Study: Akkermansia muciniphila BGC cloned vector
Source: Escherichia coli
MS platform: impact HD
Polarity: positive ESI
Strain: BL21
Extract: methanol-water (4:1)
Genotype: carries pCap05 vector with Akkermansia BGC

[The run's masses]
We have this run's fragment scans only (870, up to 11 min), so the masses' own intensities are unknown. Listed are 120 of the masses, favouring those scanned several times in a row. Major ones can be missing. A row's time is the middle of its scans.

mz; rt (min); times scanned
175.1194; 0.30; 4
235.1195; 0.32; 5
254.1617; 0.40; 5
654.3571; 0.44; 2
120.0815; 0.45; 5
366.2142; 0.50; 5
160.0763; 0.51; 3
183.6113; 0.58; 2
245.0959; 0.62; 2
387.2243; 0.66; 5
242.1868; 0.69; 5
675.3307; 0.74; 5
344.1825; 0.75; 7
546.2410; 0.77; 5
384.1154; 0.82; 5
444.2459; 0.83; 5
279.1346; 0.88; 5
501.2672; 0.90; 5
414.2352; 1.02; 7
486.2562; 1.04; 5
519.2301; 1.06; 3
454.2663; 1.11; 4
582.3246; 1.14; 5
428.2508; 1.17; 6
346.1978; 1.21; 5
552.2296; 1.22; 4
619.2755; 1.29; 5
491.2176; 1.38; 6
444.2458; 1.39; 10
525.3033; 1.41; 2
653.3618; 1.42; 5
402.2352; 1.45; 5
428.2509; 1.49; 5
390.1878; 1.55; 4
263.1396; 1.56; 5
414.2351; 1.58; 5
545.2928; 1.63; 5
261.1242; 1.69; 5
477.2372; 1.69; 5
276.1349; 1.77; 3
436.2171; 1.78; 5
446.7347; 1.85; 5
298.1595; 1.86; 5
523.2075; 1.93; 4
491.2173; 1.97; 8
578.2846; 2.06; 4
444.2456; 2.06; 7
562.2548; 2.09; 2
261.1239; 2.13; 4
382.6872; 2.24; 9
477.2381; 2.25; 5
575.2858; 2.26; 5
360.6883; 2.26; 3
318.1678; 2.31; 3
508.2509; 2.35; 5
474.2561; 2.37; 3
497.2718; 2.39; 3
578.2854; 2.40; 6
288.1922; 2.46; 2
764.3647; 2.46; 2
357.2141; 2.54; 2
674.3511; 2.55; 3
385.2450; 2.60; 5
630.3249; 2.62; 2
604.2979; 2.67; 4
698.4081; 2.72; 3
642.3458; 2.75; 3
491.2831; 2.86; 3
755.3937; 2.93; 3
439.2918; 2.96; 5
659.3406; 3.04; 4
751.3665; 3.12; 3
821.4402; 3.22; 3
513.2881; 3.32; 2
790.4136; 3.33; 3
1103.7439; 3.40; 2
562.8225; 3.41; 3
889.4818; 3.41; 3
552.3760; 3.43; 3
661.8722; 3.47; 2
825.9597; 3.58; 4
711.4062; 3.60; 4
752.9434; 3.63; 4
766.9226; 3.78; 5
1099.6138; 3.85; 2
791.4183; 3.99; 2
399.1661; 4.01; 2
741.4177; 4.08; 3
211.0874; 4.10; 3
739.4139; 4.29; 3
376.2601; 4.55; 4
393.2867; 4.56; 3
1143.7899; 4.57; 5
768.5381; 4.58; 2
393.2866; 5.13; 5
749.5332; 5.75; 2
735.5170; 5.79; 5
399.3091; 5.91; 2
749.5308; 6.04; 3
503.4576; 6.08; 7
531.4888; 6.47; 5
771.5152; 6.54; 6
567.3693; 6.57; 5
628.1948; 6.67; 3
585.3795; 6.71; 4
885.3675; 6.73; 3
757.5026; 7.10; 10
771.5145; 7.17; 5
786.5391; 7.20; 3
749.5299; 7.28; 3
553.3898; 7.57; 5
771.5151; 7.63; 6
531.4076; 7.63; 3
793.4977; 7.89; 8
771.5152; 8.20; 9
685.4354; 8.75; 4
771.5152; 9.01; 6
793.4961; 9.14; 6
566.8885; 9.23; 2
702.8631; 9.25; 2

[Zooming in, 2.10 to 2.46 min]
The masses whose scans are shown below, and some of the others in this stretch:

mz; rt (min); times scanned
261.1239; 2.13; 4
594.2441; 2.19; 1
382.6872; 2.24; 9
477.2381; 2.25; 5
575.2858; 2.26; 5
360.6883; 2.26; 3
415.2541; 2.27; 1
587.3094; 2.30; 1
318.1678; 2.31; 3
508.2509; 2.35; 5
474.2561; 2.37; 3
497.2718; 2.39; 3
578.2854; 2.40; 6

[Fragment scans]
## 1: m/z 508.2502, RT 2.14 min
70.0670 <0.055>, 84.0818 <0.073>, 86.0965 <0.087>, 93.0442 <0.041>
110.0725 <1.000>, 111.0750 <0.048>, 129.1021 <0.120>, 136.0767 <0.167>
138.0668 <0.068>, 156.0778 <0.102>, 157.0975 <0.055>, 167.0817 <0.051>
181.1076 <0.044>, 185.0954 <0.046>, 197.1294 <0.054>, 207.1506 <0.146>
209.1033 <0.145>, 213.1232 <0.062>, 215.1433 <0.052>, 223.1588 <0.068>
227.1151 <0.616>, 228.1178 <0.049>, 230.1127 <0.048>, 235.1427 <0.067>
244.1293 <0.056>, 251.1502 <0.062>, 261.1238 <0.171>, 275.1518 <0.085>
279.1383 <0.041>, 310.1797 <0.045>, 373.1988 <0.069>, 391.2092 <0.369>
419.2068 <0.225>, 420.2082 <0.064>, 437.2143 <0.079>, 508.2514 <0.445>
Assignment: Low-mass fragments fit 86.0965 C5H12N+, 84.0818 C5H10N+. Formula: undetermined. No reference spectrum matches.

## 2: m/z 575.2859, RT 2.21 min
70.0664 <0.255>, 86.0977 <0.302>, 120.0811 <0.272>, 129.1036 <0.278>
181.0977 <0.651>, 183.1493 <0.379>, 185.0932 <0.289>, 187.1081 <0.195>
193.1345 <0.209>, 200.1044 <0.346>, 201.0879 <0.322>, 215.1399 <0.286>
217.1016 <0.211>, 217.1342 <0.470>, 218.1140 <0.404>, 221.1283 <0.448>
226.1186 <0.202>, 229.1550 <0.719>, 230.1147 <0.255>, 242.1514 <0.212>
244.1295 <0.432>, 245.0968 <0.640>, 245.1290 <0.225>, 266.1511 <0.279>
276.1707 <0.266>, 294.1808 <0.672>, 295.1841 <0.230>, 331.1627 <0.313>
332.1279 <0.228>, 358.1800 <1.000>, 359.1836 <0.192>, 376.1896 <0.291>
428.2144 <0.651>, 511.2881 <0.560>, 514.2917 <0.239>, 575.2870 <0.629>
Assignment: [M+H]+ of C27H38N6O8; a weak lead is NC(=O)CCC(NC(=O)C1CCCN1C(=O)C1CCCN1C(=O)C(N)Cc1ccccc1)C(=O)NC(CO)C(=O)O or something close to it. Likely class: Polypeptides. A better scan would help confirm this.
Assigned peaks:
- 575.2870 C27H39N6O8+ (precursor)
- 514.2917 C26H38N6O5+•
- 428.2144 C18H30N5O7+
- 376.1896 C19H26N3O5+
- 331.1627 C13H23N4O6+
- 266.1511 C13H20N3O3+
- 245.1290 C14H17N2O2+
- 245.0968 C18H13O+
- 244.1295 C10H18N3O4+
- 242.1514 C11H20N3O3+
- 230.1147 C9H16N3O4+
- 229.1550 C11H21N2O3+
- 218.1140 C8H16N3O4+
- 217.1342 C13H17N2O+
- 217.1016 C17H13+
- 215.1399 C10H19N2O3+
- 200.1044 C8H14N3O3+
- 193.1345 C11H17N2O+
- 187.1081 C8H15N2O3+
- 185.0932 C8H13N2O3+
- 183.1493 C10H19N2O+
- 181.0977 C9H13N2O2+
- 129.1036 C6H13N2O+
- 120.0811 C8H10N+
- 86.0977 C5H12N+
- 70.0664 C4H8N+

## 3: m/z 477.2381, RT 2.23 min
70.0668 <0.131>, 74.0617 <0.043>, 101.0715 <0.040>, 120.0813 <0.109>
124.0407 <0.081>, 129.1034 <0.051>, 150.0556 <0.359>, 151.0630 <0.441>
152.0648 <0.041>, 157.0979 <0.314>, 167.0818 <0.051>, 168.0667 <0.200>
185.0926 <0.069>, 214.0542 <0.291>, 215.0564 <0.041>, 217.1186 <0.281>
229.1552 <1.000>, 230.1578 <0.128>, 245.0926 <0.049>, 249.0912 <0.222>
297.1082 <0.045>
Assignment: C20H37N4O7S+; most likely C20H36N4O7S as [M+H]+. No structure assigned.
Assigned peaks:
- 297.1082 C13H17N2O6+
- 229.1552 C11H21N2O3+
- 217.1186 C9H17N2O4+
- 214.0542 C9H12NO3S+
- 185.0926 C8H13N2O3+
- 168.0667 C8H10NO3+
- 167.0818 C8H11N2O2+
- 157.0979 C7H13N2O2+
- 151.0630 C6H7N4O+
- 150.0556 C8H8NO2+
- 129.1034 C6H13N2O+
- 124.0407 C6H6NO2+
- 120.0813 C8H10N+
- 101.0715 C4H9N2O+

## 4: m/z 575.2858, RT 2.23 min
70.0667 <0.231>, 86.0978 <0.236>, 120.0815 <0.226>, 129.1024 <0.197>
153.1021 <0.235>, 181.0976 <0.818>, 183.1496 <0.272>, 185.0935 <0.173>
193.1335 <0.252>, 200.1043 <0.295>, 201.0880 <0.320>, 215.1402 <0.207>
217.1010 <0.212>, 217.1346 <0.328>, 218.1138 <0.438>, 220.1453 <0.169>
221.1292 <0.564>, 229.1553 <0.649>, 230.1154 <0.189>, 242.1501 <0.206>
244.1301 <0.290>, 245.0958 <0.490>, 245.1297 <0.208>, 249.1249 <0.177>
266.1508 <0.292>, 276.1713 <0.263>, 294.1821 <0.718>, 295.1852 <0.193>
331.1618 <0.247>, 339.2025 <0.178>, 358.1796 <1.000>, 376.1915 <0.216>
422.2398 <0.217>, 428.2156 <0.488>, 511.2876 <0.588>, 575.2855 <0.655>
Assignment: [M+H]+ of C27H38N6O8; a weak lead is NC(=O)CCC(NC(=O)C1CCCN1C(=O)C1CCCN1C(=O)C(N)Cc1ccccc1)C(=O)NC(CO)C(=O)O or something close to it. Likely class: Polypeptides. A better scan would help confirm this.
Assigned peaks:
- 575.2855 C27H39N6O8+ (precursor)
- 428.2156 C18H30N5O7+
- 331.1618 C13H23N4O6+
- 294.1821 C15H24N3O3+
- 276.1713 C15H22N3O2+
- 266.1508 C13H20N3O3+
- 249.1249 C13H17N2O3+
- 245.1297 C14H17N2O2+
- 244.1301 C10H18N3O4+
- 242.1501 C11H20N3O3+
- 230.1154 C9H16N3O4+
- 229.1553 C11H21N2O3+
- 221.1292 C12H17N2O2+
- 220.1453 C12H18N3O+
- 218.1138 C8H16N3O4+
- 217.1346 C13H17N2O+
- 217.1010 C17H13+
- 215.1402 C10H19N2O3+
- 200.1043 C8H14N3O3+
- 185.0935 C8H13N2O3+
- 183.1496 C10H19N2O+
- 181.0976 C9H13N2O2+
- 153.1021 C8H13N2O+
- 129.1024 C6H13N2O+
- 120.0815 C8H10N+
- 86.0978 C5H12N+
- 70.0667 C4H8N+

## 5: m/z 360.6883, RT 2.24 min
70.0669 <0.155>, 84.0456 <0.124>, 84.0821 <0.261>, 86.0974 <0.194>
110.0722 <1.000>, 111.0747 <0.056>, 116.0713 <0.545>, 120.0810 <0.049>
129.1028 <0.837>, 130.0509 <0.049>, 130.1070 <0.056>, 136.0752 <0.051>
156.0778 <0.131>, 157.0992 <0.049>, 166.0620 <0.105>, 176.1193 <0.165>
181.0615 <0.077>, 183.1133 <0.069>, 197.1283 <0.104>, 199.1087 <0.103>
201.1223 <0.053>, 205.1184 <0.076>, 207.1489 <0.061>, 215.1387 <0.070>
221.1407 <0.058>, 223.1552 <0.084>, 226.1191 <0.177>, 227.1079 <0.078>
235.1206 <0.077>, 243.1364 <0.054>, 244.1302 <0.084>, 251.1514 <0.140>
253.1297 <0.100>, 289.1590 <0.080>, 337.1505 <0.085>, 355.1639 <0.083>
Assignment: Low-mass fragments fit 116.0713 C5H10NO2+, 86.0974 C5H12N+, 84.0821 C5H10N+, 84.0456 C4H6NO+. Formula: undetermined. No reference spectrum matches.

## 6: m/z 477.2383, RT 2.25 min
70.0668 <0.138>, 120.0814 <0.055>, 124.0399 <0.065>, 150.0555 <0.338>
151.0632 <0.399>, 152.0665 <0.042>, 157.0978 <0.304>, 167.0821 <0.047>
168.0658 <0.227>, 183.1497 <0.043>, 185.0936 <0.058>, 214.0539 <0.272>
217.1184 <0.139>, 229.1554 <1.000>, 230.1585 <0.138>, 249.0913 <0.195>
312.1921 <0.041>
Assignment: C20H37N4O7S+; most likely C20H36N4O7S as [M+H]+. No structure assigned. Likely class: Polypeptides.
Chance of each structure for C20H36N4O7S [M+H]+:
- CCC(C)C(NC(=O)C1CCCN1C(=O)C(CCS(C)=O)NC(=O)C(N)C(C)O)C(=O)O (in silico) 8%
- CC(C)CC(NC(=O)C1CCCN1C(=O)C(CCS(C)=O)NC(=O)C(N)C(C)O)C(=O)O (in silico) 3%
- other 89%
Assigned peaks:
- 312.1921 C15H26N3O4+
- 229.1554 C11H21N2O3+
- 217.1184 C9H17N2O4+
- 214.0539 C9H12NO3S+
- 185.0936 C8H13N2O3+
- 183.1497 C10H19N2O+
- 168.0658 C8H10NO3+
- 167.0821 C8H11N2O2+
- 157.0978 C7H13N2O2+
- 151.0632 C6H7N4O+
- 150.0555 C8H8NO2+
- 124.0399 C6H6NO2+
- 120.0814 C8H10N+

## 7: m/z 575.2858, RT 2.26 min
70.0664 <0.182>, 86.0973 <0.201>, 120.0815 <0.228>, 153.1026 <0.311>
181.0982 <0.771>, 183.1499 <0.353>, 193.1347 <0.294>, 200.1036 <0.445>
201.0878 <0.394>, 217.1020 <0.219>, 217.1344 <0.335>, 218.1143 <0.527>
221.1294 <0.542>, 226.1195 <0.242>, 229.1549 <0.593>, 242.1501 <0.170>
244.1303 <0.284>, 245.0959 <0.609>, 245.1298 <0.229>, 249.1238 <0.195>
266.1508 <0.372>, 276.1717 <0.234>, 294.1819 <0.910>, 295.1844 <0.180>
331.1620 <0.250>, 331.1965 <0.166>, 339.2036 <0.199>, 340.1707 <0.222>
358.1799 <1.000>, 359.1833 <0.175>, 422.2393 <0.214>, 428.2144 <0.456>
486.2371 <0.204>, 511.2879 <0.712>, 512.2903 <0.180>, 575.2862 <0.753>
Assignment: [M+H]+ of C27H38N6O8; a weak lead is NC(=O)CCC(NC(=O)C1CCCN1C(=O)C1CCCN1C(=O)C(N)Cc1ccccc1)C(=O)NC(CO)C(=O)O or something close to it. Likely class: Polypeptides. A better scan would help confirm this.
Assigned peaks:
- 575.2862 C27H39N6O8+ (precursor)
- 486.2371 C24H32N5O6+
- 428.2144 C18H30N5O7+
- 331.1965 C9H27N6O7+
- 331.1620 C13H23N4O6+
- 294.1819 C15H24N3O3+
- 276.1717 C15H22N3O2+
- 266.1508 C13H20N3O3+
- 249.1238 C13H17N2O3+
- 245.1298 C14H17N2O2+
- 244.1303 C10H18N3O4+
- 242.1501 C11H20N3O3+
- 229.1549 C11H21N2O3+
- 226.1195 C10H16N3O3+
- 221.1294 C12H17N2O2+
- 218.1143 C8H16N3O4+
- 217.1344 C13H17N2O+
- 217.1020 C17H13+
- 201.0878 C8H13N2O4+
- 200.1036 C8H14N3O3+
- 193.1347 C11H17N2O+
- 183.1499 C10H19N2O+
- 181.0982 C9H13N2O2+
- 153.1026 C8H13N2O+
- 120.0815 C8H10N+
- 86.0973 C5H12N+
- 70.0664 C4H8N+

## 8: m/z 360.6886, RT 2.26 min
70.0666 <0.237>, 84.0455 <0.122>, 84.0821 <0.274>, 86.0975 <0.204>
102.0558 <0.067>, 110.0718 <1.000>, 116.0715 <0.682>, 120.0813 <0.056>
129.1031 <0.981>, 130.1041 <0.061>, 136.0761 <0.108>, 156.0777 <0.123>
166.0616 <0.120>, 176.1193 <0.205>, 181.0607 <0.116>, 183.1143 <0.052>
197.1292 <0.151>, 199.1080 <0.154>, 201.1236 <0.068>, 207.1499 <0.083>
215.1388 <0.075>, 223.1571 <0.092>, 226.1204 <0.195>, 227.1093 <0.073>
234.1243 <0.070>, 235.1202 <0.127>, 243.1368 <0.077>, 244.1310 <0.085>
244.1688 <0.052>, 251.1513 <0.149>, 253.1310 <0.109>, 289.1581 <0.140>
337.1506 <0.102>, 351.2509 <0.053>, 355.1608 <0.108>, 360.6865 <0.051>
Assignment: Low-mass fragments fit 120.0813 C8H10N+, 116.0715 C5H10NO2+, 102.0558 C4H8NO2+, 86.0975 C5H12N+, 84.0821 C5H10N+, 84.0455 C4H6NO+, 70.0666 C4H8N+. Formula: undetermined. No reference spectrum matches.

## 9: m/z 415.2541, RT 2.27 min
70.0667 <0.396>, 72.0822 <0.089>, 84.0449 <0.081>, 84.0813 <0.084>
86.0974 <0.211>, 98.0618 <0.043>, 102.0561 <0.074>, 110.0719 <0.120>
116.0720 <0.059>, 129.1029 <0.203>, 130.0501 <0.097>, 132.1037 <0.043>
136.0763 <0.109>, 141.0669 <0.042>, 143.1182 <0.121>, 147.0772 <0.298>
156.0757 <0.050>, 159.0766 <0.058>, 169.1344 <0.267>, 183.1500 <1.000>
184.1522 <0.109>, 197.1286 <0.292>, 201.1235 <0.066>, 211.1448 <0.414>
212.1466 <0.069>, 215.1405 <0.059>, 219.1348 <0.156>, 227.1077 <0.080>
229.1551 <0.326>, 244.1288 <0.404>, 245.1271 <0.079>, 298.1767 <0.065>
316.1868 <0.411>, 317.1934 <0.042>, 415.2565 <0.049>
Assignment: C19H35N4O6+; most likely C19H34N4O6 as [M+H]+. No structure assigned. Likely class: Polypeptides.
Assigned peaks:
- 415.2565 C19H35N4O6+ (precursor)
- 316.1868 C14H26N3O5+
- 298.1767 C14H24N3O4+
- 244.1288 C10H18N3O4+
- 229.1551 C11H21N2O3+
- 227.1077 C15H15O2+
- 219.1348 C9H19N2O4+
- 215.1405 C10H19N2O3+
- 211.1448 C11H19N2O2+
- 201.1235 C9H17N2O3+
- 197.1286 C10H17N2O2+
- 183.1500 C10H19N2O+
- 169.1344 C9H17N2O+
- 159.0766 C6H11N2O3+
- 147.0772 C5H11N2O3+
- 143.1182 C7H15N2O+
- 141.0669 C6H9N2O2+
- 136.0763 C8H10NO+
- 132.1037 C6H14NO2+
- 130.0501 C5H8NO3+
- 129.1029 C6H13N2O+
- 116.0720 C5H10NO2+
- 110.0719 C5H8N3+
- 102.0561 C4H8NO2+
- 86.0974 C5H12N+
- 84.0813 C5H10N+
- 84.0449 C4H6NO+
- 72.0822 C4H10N+

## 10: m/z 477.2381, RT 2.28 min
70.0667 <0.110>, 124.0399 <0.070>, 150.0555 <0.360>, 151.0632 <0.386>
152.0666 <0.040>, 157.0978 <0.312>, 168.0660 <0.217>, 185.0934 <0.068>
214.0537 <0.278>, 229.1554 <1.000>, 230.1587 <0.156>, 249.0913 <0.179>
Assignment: C20H37N4O7S+; most likely C20H36N4O7S as [M+H]+. No structure assigned. Likely class: Polypeptides.
Chance of each structure for C20H36N4O7S [M+H]+:
- CCC(C)C(NC(=O)C1CCCN1C(=O)C(CCS(C)=O)NC(=O)C(N)C(C)O)C(=O)O (in silico) 8%
- CC(C)CC(NC(=O)C1CCCN1C(=O)C(CCS(C)=O)NC(=O)C(N)C(C)O)C(=O)O (in silico) 3%
- other 89%
Assigned peaks:
- 229.1554 C11H21N2O3+
- 214.0537 C9H12NO3S+
- 185.0934 C8H13N2O3+
- 168.0660 C8H10NO3+
- 157.0978 C7H13N2O2+
- 151.0632 C6H7N4O+
- 150.0555 C8H8NO2+
- 124.0399 C6H6NO2+
- 70.0667 C4H8N+

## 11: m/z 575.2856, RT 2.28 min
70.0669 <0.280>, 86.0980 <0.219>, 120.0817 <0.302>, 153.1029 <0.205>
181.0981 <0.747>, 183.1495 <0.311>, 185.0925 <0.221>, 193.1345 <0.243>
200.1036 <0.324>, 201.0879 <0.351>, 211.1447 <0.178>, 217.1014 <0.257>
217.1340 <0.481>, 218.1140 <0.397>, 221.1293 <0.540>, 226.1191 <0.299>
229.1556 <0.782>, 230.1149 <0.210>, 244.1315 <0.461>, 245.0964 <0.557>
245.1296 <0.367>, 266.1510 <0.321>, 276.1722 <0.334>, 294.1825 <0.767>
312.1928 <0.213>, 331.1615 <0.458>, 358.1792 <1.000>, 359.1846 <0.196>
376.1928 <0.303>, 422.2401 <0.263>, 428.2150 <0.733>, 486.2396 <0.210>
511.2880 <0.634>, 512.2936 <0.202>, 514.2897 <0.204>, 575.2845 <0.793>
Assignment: [M+H]+ of C27H38N6O8; a weak lead is NC(=O)CCC(NC(=O)C1CCCN1C(=O)C1CCCN1C(=O)C(N)Cc1ccccc1)C(=O)NC(CO)C(=O)O or something close to it. Likely class: Polypeptides. A better scan would help confirm this.
Assigned peaks:
- 575.2845 C27H39N6O8+ (precursor)
- 514.2897 C26H38N6O5+•
- 486.2396 C24H32N5O6+
- 428.2150 C18H30N5O7+
- 422.2401 C20H32N5O5+
- 376.1928 C24H26NO3+
- 358.1792 C19H24N3O4+
- 331.1615 C13H23N4O6+
- 312.1928 C15H26N3O4+
- 294.1825 C15H24N3O3+
- 276.1722 C15H22N3O2+
- 266.1510 C13H20N3O3+
- 245.1296 C14H17N2O2+
- 245.0964 C18H13O+
- 244.1315 C10H18N3O4+
- 230.1149 C9H16N3O4+
- 229.1556 C11H21N2O3+
- 226.1191 C10H16N3O3+
- 221.1293 C12H17N2O2+
- 218.1140 C8H16N3O4+
- 217.1340 C13H17N2O+
- 217.1014 C17H13+
- 211.1447 C11H19N2O2+
- 201.0879 C8H13N2O4+
- 200.1036 C8H14N3O3+
- 193.1345 C11H17N2O+
- 185.0925 C8H13N2O3+
- 183.1495 C10H19N2O+
- 181.0981 C9H13N2O2+
- 153.1029 C8H13N2O+
- 120.0817 C8H10N+
- 86.0980 C5H12N+

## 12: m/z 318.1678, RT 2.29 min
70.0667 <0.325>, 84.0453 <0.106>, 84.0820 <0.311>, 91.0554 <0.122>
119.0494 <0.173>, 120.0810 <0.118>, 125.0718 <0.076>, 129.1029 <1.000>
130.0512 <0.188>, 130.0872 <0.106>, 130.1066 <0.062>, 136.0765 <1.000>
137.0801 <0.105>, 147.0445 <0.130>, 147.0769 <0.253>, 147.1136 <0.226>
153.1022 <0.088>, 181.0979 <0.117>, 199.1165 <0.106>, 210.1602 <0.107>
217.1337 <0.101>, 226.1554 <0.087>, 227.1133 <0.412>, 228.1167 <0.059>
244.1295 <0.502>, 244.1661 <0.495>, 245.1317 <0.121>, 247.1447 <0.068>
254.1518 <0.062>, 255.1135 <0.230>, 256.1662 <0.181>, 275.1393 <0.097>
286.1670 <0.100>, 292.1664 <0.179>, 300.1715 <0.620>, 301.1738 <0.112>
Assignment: Low-mass fragments fit 147.0769 C5H11N2O3+, 130.0512 C5H8NO3+, 120.0810 C8H10N+, 91.0554 C7H7+, 84.0820 C5H10N+, 84.0453 C4H6NO+. Formula: undetermined. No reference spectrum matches.

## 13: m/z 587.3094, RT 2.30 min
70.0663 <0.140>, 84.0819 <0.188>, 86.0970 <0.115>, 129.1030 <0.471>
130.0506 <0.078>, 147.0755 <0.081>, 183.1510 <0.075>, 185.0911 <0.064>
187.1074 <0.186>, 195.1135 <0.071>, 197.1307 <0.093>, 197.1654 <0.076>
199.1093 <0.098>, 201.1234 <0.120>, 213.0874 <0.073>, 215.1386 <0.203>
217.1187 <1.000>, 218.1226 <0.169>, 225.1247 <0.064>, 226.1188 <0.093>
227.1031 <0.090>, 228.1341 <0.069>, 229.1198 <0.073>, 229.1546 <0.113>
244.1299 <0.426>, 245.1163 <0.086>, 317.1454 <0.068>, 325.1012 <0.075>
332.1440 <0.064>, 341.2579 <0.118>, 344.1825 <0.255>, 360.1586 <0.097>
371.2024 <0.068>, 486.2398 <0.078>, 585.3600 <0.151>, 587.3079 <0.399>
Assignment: Low-mass fragments fit 130.0506 C5H8NO3+, 86.0970 C5H12N+, 84.0819 C5H10N+, 70.0663 C4H8N+. Formula: undetermined. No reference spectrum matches.

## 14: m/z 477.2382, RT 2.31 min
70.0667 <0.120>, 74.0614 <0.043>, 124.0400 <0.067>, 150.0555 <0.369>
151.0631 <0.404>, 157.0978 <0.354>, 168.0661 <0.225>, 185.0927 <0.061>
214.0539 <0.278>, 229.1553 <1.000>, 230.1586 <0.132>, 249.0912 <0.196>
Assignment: C20H37N4O7S+; most likely C20H36N4O7S as [M+H]+. No structure assigned. Likely class: Polypeptides.
Chance of each structure for C20H36N4O7S [M+H]+:
- CCC(C)C(NC(=O)C1CCCN1C(=O)C(CCS(C)=O)NC(=O)C(N)C(C)O)C(=O)O (in silico) 8%
- CC(C)CC(NC(=O)C1CCCN1C(=O)C(CCS(C)=O)NC(=O)C(N)C(C)O)C(=O)O (in silico) 3%
- other 89%
Assigned peaks:
- 229.1553 C11H21N2O3+
- 214.0539 C9H12NO3S+
- 185.0927 C8H13N2O3+
- 168.0661 C8H10NO3+
- 157.0978 C7H13N2O2+
- 151.0631 C6H7N4O+
- 150.0555 C8H8NO2+
- 124.0400 C6H6NO2+
- 74.0614 C3H8NO+
- 70.0667 C4H8N+

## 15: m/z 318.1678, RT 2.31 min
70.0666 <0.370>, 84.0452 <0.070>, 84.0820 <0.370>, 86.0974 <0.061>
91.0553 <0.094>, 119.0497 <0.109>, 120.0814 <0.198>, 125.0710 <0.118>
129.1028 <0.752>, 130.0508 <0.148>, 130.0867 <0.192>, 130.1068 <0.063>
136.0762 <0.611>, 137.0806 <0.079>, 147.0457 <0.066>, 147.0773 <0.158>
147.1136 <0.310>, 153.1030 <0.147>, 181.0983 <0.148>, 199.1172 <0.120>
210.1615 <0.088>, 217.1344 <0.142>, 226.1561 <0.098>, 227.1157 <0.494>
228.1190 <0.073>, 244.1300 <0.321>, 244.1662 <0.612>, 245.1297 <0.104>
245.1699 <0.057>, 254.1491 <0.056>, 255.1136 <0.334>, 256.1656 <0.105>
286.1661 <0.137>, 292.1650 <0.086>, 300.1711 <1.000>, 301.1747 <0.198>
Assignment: Best ion formula, uncertain: C13H24N3O6+. A better scan would help confirm this.
Assigned peaks:
- 256.1656 C12H22N3O3+
- 244.1662 C11H22N3O3+
- 244.1300 C10H18N3O4+
- 227.1157 C11H17NO4+•
- 226.1561 C11H20N3O2+
- 210.1615 C11H20N3O+
- 181.0983 C9H13N2O2+
- 153.1030 C8H13N2O+
- 147.1136 C6H15N2O2+
- 147.0773 C5H11N2O3+
- 147.0457 C9H7O2+
- 136.0762 C8H10NO+
- 130.0867 C6H12NO2+
- 130.0508 C5H8NO3+
- 129.1028 C6H13N2O+
- 125.0710 C6H9N2O+
- 120.0814 C8H10N+
- 119.0497 C8H7O+
- 91.0553 C7H7+
- 86.0974 C5H12N+
- 84.0820 C5H10N+
- 84.0452 C4H6NO+
- 70.0666 C4H8N+

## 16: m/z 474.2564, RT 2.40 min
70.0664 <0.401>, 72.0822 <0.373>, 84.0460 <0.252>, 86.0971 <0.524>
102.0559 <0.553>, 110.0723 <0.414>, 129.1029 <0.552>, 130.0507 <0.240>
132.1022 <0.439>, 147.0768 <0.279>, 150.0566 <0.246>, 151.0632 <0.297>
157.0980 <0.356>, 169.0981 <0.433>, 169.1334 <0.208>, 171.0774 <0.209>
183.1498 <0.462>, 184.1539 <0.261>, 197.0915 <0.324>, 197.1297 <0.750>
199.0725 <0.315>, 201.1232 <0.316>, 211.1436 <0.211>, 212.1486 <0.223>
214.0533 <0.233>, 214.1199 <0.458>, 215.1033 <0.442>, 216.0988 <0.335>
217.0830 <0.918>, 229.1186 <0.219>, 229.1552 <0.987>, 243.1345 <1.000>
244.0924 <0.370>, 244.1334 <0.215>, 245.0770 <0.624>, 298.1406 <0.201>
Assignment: Best ion formula, uncertain: C20H36N5O8+.
Assigned peaks:
- 298.1406 C13H20N3O5+
- 244.1334 C15H18NO2+
- 244.0924 C9H14N3O5+
- 243.1345 C11H19N2O4+
- 229.1552 C11H21N2O3+
- 229.1186 C10H17N2O4+
- 217.0830 C8H13N2O5+
- 216.0988 C8H14N3O4+
- 215.1033 C9H15N2O4+
- 214.1199 C9H16N3O3+
- 211.1436 C9H17N5O+•
- 199.0725 C8H11N2O4+
- 197.1297 C10H17N2O2+
- 183.1498 C10H19N2O+
- 171.0774 C7H11N2O3+
- 169.0981 C8H13N2O2+
- 157.0980 C7H13N2O2+
- 151.0632 C6H7N4O+
- 150.0566 C8H8NO2+
- 147.0768 C5H11N2O3+
- 132.1022 C6H14NO2+
- 130.0507 C5H8NO3+
- 129.1029 C6H13N2O+
- 110.0723 C5H8N3+
- 102.0559 C4H8NO2+
- 86.0971 C5H12N+
- 84.0460 C4H6NO+
- 72.0822 C4H10N+
- 70.0664 C4H8N+

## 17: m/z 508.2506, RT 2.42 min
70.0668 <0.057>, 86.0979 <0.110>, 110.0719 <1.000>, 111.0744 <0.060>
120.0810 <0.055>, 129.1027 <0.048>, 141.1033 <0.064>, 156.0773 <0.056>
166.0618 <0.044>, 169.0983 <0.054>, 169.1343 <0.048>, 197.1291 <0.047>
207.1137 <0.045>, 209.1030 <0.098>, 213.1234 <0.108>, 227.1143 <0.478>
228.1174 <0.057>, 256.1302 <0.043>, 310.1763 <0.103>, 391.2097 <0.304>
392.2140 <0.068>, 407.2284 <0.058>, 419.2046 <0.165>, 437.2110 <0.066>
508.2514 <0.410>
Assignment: C22H34N7O7+; most likely C22H33N7O7 as [M+H]+. No structure assigned.
Chance of each structure for C22H33N7O7 [M+H]+:
- CCC(C)C(NC(=O)CNC(=O)C1CCC(=O)N1)C(=O)NC(Cc1cnc[nH]1)C(=O)NC(C)C(=O)O (in silico) 21%
- other 79%
Assigned peaks:
- 508.2514 C22H34N7O7+ (precursor)
- 419.2046 C19H27N6O5+
- 391.2097 C18H27N6O4+
- 207.1137 C11H15N2O2+
- 197.1291 C10H17N2O2+
- 169.1343 C9H17N2O+
- 169.0983 C8H13N2O2+
- 166.0618 C7H8N3O2+
- 156.0773 C6H10N3O2+
- 141.1033 C7H13N2O+
- 129.1027 C6H13N2O+
- 120.0810 C8H10N+
- 110.0719 C5H8N3+
- 86.0979 C5H12N+

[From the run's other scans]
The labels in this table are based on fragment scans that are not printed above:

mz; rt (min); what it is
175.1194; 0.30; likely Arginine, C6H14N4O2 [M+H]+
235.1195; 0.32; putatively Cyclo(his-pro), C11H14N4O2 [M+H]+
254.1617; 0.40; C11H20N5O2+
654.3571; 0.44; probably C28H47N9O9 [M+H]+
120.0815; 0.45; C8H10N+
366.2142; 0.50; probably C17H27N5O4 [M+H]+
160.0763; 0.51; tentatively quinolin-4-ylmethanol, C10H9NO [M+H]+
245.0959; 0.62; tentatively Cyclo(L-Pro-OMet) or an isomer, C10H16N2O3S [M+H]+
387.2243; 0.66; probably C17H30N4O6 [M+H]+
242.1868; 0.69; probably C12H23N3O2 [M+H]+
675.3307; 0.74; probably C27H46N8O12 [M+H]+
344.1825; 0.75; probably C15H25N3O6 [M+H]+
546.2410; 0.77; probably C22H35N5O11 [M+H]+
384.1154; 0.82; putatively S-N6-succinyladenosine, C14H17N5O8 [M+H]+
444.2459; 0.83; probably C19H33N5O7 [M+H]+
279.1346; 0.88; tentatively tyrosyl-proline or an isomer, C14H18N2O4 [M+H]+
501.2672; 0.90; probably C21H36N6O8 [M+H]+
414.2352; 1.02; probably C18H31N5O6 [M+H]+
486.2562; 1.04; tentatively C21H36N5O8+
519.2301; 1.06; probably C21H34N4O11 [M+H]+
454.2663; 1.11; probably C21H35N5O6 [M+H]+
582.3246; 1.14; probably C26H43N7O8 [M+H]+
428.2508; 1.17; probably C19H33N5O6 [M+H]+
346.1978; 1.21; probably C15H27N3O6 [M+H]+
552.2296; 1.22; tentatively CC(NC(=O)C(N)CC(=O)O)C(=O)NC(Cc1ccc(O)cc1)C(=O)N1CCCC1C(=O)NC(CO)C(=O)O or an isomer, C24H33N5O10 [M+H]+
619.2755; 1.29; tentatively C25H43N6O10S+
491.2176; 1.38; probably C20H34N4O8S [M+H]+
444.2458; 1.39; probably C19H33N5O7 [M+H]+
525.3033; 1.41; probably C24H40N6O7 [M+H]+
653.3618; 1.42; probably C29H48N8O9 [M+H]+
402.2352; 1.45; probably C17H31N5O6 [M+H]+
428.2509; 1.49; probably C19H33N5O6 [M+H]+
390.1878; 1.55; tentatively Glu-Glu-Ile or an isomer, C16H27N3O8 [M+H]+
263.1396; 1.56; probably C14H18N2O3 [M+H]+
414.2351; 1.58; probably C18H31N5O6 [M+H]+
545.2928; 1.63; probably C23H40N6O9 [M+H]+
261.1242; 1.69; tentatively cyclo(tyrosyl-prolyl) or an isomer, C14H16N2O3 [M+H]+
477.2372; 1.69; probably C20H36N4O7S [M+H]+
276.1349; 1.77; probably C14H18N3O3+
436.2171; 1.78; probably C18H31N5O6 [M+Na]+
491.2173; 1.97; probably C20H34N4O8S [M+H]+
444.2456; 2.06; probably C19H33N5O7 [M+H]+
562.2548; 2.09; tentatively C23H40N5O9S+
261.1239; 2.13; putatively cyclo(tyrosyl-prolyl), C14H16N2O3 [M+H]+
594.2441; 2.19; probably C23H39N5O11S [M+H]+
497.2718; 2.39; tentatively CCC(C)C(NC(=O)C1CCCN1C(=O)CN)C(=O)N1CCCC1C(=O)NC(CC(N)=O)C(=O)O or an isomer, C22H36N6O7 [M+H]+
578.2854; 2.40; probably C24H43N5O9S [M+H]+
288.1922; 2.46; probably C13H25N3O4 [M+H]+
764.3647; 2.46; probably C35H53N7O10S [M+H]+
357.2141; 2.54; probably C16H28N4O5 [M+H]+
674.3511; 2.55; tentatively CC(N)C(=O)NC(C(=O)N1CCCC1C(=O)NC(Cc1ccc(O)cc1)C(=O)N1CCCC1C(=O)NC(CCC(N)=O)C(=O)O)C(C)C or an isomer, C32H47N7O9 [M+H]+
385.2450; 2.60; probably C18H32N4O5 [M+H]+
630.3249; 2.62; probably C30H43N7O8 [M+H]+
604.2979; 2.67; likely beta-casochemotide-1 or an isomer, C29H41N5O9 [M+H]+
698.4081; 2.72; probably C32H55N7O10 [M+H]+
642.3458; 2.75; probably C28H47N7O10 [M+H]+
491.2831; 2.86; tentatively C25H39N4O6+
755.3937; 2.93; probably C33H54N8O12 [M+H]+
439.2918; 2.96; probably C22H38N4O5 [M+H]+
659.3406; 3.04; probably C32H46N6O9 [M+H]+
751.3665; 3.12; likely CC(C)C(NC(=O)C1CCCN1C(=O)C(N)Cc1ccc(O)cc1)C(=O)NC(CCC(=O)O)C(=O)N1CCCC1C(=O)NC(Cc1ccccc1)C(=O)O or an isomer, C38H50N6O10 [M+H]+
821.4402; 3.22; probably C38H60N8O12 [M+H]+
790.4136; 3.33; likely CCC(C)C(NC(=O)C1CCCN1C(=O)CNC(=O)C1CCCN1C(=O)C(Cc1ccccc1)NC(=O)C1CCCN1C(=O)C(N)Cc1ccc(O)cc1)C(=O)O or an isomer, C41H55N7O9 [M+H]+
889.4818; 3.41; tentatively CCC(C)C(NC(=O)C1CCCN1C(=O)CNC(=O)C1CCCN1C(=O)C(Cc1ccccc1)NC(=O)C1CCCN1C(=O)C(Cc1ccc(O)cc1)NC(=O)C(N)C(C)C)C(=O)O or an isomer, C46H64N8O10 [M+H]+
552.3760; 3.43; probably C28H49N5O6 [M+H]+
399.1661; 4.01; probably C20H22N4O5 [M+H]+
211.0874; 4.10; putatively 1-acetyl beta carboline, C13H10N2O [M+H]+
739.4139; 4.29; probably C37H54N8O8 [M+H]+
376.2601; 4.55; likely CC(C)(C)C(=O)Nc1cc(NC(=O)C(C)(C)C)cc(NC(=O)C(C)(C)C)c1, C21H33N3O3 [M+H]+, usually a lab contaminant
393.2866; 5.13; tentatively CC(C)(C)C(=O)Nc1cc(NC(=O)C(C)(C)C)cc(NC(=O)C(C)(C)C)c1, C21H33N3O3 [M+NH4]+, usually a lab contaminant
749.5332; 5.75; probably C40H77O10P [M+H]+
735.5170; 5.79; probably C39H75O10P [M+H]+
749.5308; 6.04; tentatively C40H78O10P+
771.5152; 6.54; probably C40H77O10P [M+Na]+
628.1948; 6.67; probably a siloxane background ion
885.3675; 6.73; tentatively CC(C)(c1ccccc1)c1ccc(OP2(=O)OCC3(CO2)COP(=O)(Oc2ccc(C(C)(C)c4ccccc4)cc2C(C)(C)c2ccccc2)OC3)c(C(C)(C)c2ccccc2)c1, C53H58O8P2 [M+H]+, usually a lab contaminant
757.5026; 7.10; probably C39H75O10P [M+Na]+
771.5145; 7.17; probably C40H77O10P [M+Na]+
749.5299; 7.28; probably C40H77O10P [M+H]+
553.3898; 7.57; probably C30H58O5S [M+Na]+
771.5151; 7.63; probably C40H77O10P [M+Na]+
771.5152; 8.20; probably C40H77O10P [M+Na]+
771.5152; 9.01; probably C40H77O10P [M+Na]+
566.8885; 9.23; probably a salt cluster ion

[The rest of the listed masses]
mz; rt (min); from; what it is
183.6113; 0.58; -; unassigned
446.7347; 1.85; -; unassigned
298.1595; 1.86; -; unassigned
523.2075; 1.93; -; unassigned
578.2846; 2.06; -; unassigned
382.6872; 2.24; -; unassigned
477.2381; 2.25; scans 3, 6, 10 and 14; probably C20H36N4O7S [M+H]+
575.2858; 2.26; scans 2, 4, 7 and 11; tentatively NC(=O)CCC(NC(=O)C1CCCN1C(=O)C1CCCN1C(=O)C(N)Cc1ccccc1)C(=O)NC(CO)C(=O)O or an isomer, C27H38N6O8 [M+H]+
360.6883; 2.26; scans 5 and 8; unassigned
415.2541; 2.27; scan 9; probably C19H34N4O6 [M+H]+
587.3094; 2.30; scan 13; unassigned
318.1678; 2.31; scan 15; tentatively C13H24N3O6+
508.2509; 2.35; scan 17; probably C22H33N7O7 [M+H]+
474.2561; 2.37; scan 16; tentatively C20H36N5O8+
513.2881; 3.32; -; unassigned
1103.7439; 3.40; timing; probably [2M+H]+ of the molecule that gives 552.3760 (C28H49N5O6)
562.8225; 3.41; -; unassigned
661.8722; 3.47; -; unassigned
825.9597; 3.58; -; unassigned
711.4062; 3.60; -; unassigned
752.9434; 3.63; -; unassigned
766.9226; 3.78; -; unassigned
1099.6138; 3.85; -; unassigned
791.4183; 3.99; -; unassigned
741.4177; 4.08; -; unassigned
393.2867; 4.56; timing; probably [M+NH4]+ of the molecule that gives 376.2601 (C21H33N3O3), usually a lab contaminant
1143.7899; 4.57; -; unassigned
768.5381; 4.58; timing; probably [2M+NH4]+ of the molecule that gives 376.2601 (C21H33N3O3), usually a lab contaminant
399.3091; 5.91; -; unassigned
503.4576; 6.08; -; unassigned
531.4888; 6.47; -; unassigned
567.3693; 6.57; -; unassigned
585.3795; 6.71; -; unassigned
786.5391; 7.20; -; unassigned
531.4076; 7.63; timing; probably [M+H]+ of the molecule that gives 553.3898 (C30H58O5S)
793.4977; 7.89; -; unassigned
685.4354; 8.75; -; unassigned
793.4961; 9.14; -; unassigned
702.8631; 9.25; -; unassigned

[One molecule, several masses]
- At 3.43 min, 2 masses probably come from one molecule, C28H49N5O6: 552.3760 [M+H]+ and 1103.7439 [2M+H]+.
- At 4.55 min, 3 masses probably come from one molecule, likely CC(C)(C)C(=O)Nc1cc(NC(=O)C(C)(C)C)cc(NC(=O)C(C)(C)C)c1 (C21H33N3O3), usually a lab contaminant: 376.2601 [M+H]+, 393.2867 [M+NH4]+ and 768.5381 [2M+NH4]+.
- At 7.57 min, 2 masses probably come from one molecule, C30H58O5S: 553.3898 [M+Na]+ and 531.4076 [M+H]+.